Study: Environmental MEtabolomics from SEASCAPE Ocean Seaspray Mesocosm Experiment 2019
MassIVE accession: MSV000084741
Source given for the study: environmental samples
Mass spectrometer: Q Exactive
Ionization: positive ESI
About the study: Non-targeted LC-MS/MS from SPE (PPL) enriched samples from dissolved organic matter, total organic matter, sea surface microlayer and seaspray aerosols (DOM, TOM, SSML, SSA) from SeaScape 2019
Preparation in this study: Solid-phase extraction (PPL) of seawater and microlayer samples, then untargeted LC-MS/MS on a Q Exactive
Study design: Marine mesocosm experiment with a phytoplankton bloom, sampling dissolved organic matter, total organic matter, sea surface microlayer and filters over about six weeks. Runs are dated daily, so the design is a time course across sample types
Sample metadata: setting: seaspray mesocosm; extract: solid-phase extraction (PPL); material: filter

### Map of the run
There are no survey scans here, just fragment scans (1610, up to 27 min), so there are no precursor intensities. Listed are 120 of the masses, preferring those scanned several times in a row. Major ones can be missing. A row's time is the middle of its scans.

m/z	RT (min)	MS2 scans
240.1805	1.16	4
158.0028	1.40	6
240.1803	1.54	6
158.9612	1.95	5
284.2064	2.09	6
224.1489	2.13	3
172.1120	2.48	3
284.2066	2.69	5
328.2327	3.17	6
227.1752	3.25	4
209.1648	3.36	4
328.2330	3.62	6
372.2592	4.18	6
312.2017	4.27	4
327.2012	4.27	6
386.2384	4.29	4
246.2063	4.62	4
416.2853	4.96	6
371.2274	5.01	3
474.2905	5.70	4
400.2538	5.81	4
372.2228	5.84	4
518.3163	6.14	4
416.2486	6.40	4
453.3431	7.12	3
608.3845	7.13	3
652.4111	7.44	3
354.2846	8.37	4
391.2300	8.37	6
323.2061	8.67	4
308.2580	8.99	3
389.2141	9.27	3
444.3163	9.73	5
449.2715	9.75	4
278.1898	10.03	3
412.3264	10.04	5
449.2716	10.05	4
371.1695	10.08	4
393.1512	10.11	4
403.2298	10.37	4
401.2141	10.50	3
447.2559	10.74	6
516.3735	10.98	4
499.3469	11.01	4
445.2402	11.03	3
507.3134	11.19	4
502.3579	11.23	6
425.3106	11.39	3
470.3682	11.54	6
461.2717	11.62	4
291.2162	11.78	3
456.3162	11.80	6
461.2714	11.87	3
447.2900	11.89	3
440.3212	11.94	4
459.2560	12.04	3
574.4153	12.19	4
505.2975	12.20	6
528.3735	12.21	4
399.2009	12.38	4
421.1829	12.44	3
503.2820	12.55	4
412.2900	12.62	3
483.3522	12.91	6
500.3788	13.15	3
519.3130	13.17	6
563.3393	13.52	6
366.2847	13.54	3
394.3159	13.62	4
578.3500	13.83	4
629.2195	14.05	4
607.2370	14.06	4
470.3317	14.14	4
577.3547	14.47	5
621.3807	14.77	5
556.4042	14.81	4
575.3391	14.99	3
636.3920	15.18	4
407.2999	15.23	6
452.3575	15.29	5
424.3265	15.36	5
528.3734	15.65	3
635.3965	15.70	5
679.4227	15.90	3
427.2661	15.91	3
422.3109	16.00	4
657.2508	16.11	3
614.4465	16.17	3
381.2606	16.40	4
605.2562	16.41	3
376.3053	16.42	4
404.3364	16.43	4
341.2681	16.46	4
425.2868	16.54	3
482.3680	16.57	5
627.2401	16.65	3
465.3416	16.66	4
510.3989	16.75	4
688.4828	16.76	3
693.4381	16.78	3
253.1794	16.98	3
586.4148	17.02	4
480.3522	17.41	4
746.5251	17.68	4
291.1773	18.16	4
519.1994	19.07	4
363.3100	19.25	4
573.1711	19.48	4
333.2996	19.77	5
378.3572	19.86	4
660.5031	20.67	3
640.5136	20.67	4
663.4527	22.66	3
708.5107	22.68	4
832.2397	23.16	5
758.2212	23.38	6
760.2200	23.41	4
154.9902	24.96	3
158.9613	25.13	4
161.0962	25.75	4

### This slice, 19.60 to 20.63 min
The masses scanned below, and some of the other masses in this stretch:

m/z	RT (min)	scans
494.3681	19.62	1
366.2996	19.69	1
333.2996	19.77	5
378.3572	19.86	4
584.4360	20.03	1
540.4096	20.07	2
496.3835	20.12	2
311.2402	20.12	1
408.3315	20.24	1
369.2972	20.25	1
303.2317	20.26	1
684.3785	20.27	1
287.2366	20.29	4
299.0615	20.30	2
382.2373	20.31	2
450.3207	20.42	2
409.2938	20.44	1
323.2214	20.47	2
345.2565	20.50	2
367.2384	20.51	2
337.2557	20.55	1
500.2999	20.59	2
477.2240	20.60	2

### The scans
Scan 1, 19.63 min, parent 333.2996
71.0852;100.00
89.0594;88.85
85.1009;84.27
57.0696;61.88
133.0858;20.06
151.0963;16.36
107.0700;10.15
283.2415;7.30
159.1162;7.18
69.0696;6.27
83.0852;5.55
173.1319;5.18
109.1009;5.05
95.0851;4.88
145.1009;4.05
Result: [M+H]+ of C19H40O4; a weak lead is 2-[2-(2-tridecoxyethoxy)ethoxy]ethanol, CCCCCCCCCCCCCOCCOCCOCCO or something close to it. Likely class: Organooxygen compounds.
Assigned peaks: 57.0696: C4H9+; 69.0696: C5H9+; 71.0852: C5H11+; 83.0852: C6H11+; 85.1009: C6H13+; 95.0851: C7H11+; 107.0700: C4H11O3+; 109.1009: C8H13+; 151.0963: C6H15O4+
Structure candidates for C19H40O4 [M+H]+, most likely first: 2-[2-(2-tridecoxyethoxy)ethoxy]ethanol, CCCCCCCCCCCCCOCCOCCOCCO: 0.38; 2-[2-[2-(11-methyldodecoxy)ethoxy]ethoxy]ethanol, CC(C)CCCCCCCCCCOCCOCCOCCO: 0.04; not listed: 0.58

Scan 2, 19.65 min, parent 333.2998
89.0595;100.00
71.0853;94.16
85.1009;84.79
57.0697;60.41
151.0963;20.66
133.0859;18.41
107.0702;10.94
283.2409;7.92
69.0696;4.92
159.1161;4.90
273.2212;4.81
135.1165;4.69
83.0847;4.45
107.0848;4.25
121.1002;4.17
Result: [M+H]+ of C19H40O4; a weak lead is 2-[2-(2-tridecoxyethoxy)ethoxy]ethanol, CCCCCCCCCCCCCOCCOCCOCCO or something close to it. Likely class: Organooxygen compounds.
Assigned peaks: 57.0697: C4H9+; 69.0696: C5H9+; 71.0853: C5H11+; 83.0847: C6H11+; 85.1009: C6H13+; 107.0702: C4H11O3+; 107.0848: C8H11+; 121.1002: C9H13+; 135.1165: C10H15+; 151.0963: C6H15O4+

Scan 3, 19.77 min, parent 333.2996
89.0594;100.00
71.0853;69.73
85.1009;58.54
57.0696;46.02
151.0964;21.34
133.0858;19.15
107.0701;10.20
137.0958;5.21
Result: [M+H]+ of C19H40O4; a weak lead is 2-[2-(2-tridecoxyethoxy)ethoxy]ethanol, CCCCCCCCCCCCCOCCOCCOCCO or something close to it. Likely class: Organooxygen compounds.
Assigned peaks: 57.0696: C4H9+; 71.0853: C5H11+; 85.1009: C6H13+; 107.0701: C4H11O3+; 137.0958: C9H13O+; 151.0964: C6H15O4+

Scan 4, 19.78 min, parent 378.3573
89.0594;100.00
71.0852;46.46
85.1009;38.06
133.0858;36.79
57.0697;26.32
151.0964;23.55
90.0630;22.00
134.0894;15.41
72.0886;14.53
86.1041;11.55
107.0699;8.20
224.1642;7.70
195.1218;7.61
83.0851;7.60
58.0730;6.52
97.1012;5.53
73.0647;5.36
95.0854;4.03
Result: [M+NH4]+ of C21H44O4; a weak lead is 2-[2-(2-pentadecoxyethoxy)ethoxy]ethanol, CCCCCCCCCCCCCCCOCCOCCOCCO or something close to it. Likely class: Organooxygen compounds.
Assigned peaks: 57.0697: C4H9+; 71.0852: C5H11+; 73.0647: C4H9O+; 83.0851: C6H11+; 85.1009: C6H13+; 95.0854: C7H11+; 97.1012: C7H13+; 107.0699: C4H11O3+; 151.0964: C6H15O4+

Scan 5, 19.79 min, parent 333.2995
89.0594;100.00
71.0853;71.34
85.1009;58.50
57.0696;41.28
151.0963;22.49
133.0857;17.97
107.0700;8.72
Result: [M+H]+ of C19H40O4; a weak lead is 2-[2-(2-tridecoxyethoxy)ethoxy]ethanol, CCCCCCCCCCCCCOCCOCCOCCO or something close to it. Likely class: Organooxygen compounds.
Assigned peaks: 57.0696: C4H9+; 71.0853: C5H11+; 85.1009: C6H13+; 107.0700: C4H11O3+; 151.0963: C6H15O4+

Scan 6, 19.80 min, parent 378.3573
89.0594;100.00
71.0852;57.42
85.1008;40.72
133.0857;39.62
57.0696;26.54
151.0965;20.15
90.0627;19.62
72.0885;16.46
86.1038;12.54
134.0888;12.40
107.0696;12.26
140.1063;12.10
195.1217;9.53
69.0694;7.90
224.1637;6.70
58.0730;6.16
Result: [M+NH4]+ of C21H44O4; a weak lead is 2-[2-(2-pentadecoxyethoxy)ethoxy]ethanol, CCCCCCCCCCCCCCCOCCOCCOCCO or something close to it. Likely class: Organooxygen compounds.
Assigned peaks: 57.0696: C4H9+; 69.0694: C5H9+; 71.0852: C5H11+; 85.1008: C6H13+; 107.0696: C4H11O3+; 151.0965: C6H15O4+

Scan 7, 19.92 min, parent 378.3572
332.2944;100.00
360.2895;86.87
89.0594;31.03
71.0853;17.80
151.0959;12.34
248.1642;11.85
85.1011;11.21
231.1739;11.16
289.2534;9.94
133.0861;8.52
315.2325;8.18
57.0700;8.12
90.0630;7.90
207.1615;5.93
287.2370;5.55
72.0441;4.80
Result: Likely formula C21H44O4 ([M+NH4]+, ion C21H48NO4+).

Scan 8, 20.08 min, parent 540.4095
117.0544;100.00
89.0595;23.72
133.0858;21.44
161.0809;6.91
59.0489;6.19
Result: [M+NH4]+ of C27H54O9; probably CCCCCCCCCCCCOCCOCCOCCOCCOCCOCCOCC(=O)OC or a near isomer. Likely class: Carboxylic acids and derivatives.
Assigned peaks: 59.0489: C3H7O+; 89.0595: C4H9O2+; 117.0544: C5H9O3+; 133.0858: C6H13O3+; 161.0809: C7H13O4+

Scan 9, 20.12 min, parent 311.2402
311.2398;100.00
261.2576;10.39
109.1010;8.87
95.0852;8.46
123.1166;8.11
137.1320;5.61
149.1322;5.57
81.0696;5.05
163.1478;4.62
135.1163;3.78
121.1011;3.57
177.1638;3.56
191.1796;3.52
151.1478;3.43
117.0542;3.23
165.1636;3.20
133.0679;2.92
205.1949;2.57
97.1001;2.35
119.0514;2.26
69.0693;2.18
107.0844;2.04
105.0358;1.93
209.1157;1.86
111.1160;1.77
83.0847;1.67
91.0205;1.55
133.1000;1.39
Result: Small ions: 165.1636 C12H21+, 163.1478 C12H19+, 151.1478 C11H19+, 149.1322 C11H17+, 137.1320 C10H17+, 135.1163 C10H15+, 123.1166 C9H15+, 121.1011 C9H13+, 109.1010 C8H13+, 95.0852 C7H11+, 81.0696 C6H9+, 69.0693 C5H9+. Candidate ion formulas, none certain: C19H35OS+ 0.15. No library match.

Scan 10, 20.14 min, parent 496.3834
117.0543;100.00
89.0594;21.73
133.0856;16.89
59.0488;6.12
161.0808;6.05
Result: [M+NH4]+ of C25H50O8; probably CCCCCCCCCCCCOCCOCCOCCOCCOCCOCC(=O)OC or a near isomer. Likely class: Carboxylic acids and derivatives.
Assigned peaks: 59.0488: C3H7O+; 89.0594: C4H9O2+; 117.0543: C5H9O3+; 133.0856: C6H13O3+; 161.0808: C7H13O4+

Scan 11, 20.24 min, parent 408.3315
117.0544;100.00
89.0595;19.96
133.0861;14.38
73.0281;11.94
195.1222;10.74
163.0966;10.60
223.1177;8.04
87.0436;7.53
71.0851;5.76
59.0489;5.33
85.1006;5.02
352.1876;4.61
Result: Likely formula C21H42O6 ([M+NH4]+, ion C21H46NO6+).
Assigned peaks: 59.0489: C3H7O+; 71.0851: C5H11+; 73.0281: C3H5O2+; 85.1006: C6H13+; 87.0436: C4H7O2+; 117.0544: C5H9O3+; 163.0966: C7H15O4+; 195.1222: C8H19O5+; 223.1177: C9H19O6+
Structure candidates for C21H42O6 [M+NH4]+, most likely first: methyl 2-[2-[2-(2-dodecoxyethoxy)ethoxy]ethoxy]acetate, CCCCCCCCCCCCOCCOCCOCCOCC(=O)OC: 0.57; not listed: 0.43

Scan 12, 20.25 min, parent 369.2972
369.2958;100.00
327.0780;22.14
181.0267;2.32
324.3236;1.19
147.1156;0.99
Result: Composition C20H42NaO4+; not identified further. Another ion of the same compound would help confirm this.

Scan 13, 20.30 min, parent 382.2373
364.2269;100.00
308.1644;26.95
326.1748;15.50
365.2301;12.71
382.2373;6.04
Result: Likely formula C24H31NO3 ([M+H]+, ion C24H32NO3+).
Assigned peaks: 308.1644: C20H22NO2+; 326.1748: C20H24NO3+; 364.2269: C24H30NO2+; 382.2373: C24H32NO3+ (precursor)
Structure candidates for C24H31NO3 [M+H]+, most likely first: CC(C)=CC1CC(C)C2CCC(C)c3c2c1c(C)c1nc(CCC(=O)O)oc31: 0.25; not listed: 0.75

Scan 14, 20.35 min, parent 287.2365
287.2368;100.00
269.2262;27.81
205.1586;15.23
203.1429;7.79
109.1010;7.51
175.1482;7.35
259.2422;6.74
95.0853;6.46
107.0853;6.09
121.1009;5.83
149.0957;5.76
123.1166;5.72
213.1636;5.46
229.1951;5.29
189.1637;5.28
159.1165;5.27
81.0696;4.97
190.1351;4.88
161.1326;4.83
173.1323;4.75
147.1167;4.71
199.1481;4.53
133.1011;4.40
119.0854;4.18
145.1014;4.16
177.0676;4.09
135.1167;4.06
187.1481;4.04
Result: Composition C20H31O+; not identified further.
Assigned peaks: 81.0696: C6H9+; 95.0853: C7H11+; 107.0853: C8H11+; 109.1010: C8H13+; 119.0854: C9H11+; 121.1009: C9H13+; 123.1166: C9H15+; 133.1011: C10H13+; 135.1167: C10H15+; 145.1014: C11H13+; 147.1167: C11H15+; 149.0957: C10H13O+; 159.1165: C12H15+; 161.1326: C12H17+; 173.1323: C13H17+; 175.1482: C13H19+; 187.1481: C14H19+; 189.1637: C14H21+; 190.1351: C13H18O+•; 199.1481: C15H19+; 203.1429: C14H19O+; 205.1586: C14H21O+; 213.1636: C16H21+; 229.1951: C17H25+; 259.2422: C19H31+; 269.2262: C20H29+; 287.2368: C20H31O+ (precursor)

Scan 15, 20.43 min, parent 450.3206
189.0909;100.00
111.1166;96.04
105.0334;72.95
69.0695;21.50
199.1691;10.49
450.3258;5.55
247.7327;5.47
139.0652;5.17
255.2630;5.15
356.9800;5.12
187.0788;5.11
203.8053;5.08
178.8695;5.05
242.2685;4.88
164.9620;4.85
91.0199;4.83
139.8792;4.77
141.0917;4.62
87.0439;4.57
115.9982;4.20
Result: Composition C26H44NO5+; not identified further.
Assigned peaks: 69.0695: C5H9+; 87.0439: C4H7O2+; 105.0334: C7H5O+; 111.1166: C8H15+; 141.0917: C8H13O2+; 189.0909: C12H13O2+; 199.1691: C12H23O2+; 450.3258: C26H44NO5+ (precursor)

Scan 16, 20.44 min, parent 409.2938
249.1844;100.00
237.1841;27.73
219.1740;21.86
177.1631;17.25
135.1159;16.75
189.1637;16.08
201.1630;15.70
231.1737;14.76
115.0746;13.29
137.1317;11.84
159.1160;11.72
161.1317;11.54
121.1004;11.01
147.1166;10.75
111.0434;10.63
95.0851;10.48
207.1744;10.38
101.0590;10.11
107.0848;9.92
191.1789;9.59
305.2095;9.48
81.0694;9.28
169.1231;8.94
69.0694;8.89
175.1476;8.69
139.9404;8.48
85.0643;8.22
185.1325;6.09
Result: Likely formula C24H40O5 ([M+H]+, ion C24H41O5+).
Assigned peaks: 69.0694: C5H9+; 81.0694: C6H9+; 85.0643: C5H9O+; 95.0851: C7H11+; 101.0590: C5H9O2+; 107.0848: C8H11+; 111.0434: C6H7O2+; 115.0746: C6H11O2+; 121.1004: C9H13+; 135.1159: C10H15+; 137.1317: C10H17+; 147.1166: C11H15+; 159.1160: C12H15+; 161.1317: C12H17+; 175.1476: C13H19+; 177.1631: C13H21+; 185.1325: C14H17+; 189.1637: C14H21+; 191.1789: C14H23+; 201.1630: C15H21+; 207.1744: C14H23O+; 219.1740: C15H23O+; 231.1737: C16H23O+; 237.1841: C15H25O2+; 249.1844: C16H25O2+; 305.2095: C19H29O3+

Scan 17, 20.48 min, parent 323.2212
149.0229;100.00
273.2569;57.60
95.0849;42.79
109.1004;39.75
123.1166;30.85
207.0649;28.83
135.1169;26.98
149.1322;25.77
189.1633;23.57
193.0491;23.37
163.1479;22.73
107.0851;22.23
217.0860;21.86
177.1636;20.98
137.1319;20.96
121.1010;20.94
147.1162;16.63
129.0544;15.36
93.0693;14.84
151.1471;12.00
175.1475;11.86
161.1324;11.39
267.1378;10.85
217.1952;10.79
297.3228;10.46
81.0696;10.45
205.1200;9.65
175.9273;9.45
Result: Likely formula C19H30O4 ([M+H]+, ion C19H31O4+).
Assigned peaks: 81.0696: C6H9+; 93.0693: C7H9+; 95.0849: C7H11+; 107.0851: C8H11+; 109.1004: C8H13+; 121.1010: C9H13+; 123.1166: C9H15+; 129.0544: C6H9O3+; 135.1169: C10H15+; 137.1319: C10H17+; 147.1162: C11H15+; 149.0229: C8H5O3+; 149.1322: C11H17+; 151.1471: C11H19+; 161.1324: C12H17+; 163.1479: C12H19+; 175.1475: C13H19+; 177.1636: C13H21+; 189.1633: C14H21+; 217.1952: C16H25+
Structure candidates for C19H30O4 [M+H]+, most likely first: CC(C)=CCCC(C)=CCCC(C)=CCOC(=O)CCC(=O)O: 0.13; trisnor-gamma-lactone, CC(=O)OC1CC(C)C2(CCC(=O)O2)C2(C)CCCC(C)(C)C12: 0.07; CC1CCC2C(CCC3C(COC(=O)C(=O)O)CCCC32C)C1: 0.06; not listed: 0.74

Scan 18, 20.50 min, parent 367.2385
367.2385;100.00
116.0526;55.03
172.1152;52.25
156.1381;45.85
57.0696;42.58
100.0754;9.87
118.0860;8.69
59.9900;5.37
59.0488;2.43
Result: Small ions: 156.1381 C9H18NO+, 118.0860 C5H12NO2+, 100.0754 C5H10NO+, 57.0696 C4H9+. No formula scored well. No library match.

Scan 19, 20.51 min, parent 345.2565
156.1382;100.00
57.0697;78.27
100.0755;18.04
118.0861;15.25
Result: Small ions: 156.1382 C9H18NO+, 118.0861 C5H12NO2+, 100.0755 C5H10NO+, 57.0697 C4H9+. Candidate ion formulas, none certain: C18H37N2O2S+ 0.20. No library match.

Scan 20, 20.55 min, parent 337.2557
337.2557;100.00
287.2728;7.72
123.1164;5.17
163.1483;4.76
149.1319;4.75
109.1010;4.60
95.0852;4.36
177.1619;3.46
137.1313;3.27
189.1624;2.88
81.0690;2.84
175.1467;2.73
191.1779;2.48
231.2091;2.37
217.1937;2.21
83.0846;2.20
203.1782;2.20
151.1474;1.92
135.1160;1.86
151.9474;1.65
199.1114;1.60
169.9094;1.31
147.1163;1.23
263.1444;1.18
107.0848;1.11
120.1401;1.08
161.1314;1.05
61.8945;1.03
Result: Candidate ion formulas, none certain: C21H37OS+ 0.57. If C21H37OS+: assigned ions: 287.2728 C21H35+, 217.1937 C16H25+, 203.1782 C15H23+, 189.1624 C14H21+, 163.1483 C12H19+, 161.1314 C12H17+, 151.1474 C11H19+, 149.1319 C11H17+, 147.1163 C11H15+, 137.1313 C10H17+, 135.1160 C10H15+, 123.1164 C9H15+, 109.1010 C8H13+, 107.0848 C8H11+, 95.0852 C7H11+, 83.0846 C6H11+, 81.0690 C6H9+. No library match.

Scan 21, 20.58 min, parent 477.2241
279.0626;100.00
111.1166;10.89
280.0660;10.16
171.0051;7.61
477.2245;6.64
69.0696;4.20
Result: [M+Na]+ of C27H34O6; a weak lead is CC(C)C(=O)OCC(C)(C)C(OC(=O)c1ccccc1C(=O)OCc1ccccc1)C(C)C or something close to it.
Assigned peaks: 69.0696: C5H9+; 111.1166: C8H15+; 279.0626: C15H12NaO4+; 477.2245: C27H34NaO6+ (precursor)

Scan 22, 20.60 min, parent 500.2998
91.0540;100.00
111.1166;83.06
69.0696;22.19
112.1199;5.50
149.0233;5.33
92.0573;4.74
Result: Composition C29H42NO6+; not identified further. Likely class: Benzene and substituted derivatives.
Assigned peaks: 69.0696: C5H9+; 91.0540: C7H7+; 111.1166: C8H15+; 149.0233: C8H5O3+

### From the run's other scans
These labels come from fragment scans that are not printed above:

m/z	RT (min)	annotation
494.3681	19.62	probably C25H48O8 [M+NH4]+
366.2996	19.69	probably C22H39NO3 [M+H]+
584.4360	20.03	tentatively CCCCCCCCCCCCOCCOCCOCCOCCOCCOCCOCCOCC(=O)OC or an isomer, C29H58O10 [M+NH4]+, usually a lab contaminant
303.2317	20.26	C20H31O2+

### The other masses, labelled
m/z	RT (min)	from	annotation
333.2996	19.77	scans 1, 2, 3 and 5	tentatively 2-[2-(2-tridecoxyethoxy)ethoxy]ethanol or an isomer, C19H40O4 [M+H]+, usually a lab contaminant
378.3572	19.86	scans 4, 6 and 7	tentatively 2-[2-(2-pentadecoxyethoxy)ethoxy]ethanol or an isomer, C21H44O4 [M+NH4]+, usually a lab contaminant
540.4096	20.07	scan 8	likely CCCCCCCCCCCCOCCOCCOCCOCCOCCOCCOCC(=O)OC or an isomer, C27H54O9 [M+NH4]+, usually a lab contaminant
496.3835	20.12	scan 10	likely CCCCCCCCCCCCOCCOCCOCCOCCOCCOCC(=O)OC or an isomer, C25H50O8 [M+NH4]+, usually a lab contaminant
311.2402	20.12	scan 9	no label
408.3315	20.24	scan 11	probably C21H42O6 [M+NH4]+
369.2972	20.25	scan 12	probably C20H42NaO4+
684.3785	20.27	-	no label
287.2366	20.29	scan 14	C20H31O+
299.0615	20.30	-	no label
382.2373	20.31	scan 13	probably C24H31NO3 [M+H]+
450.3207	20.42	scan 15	C26H44NO5+
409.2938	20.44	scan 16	probably C24H40O5 [M+H]+
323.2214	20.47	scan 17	probably C19H30O4 [M+H]+
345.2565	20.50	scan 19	no label
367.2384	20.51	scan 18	no label
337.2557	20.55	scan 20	no label
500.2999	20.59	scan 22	C29H42NO6+
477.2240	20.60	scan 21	tentatively CC(C)C(=O)OCC(C)(C)C(OC(=O)c1ccccc1C(=O)OCc1ccccc1)C(C)C or an isomer, C27H34O6 [M+Na]+, usually a lab contaminant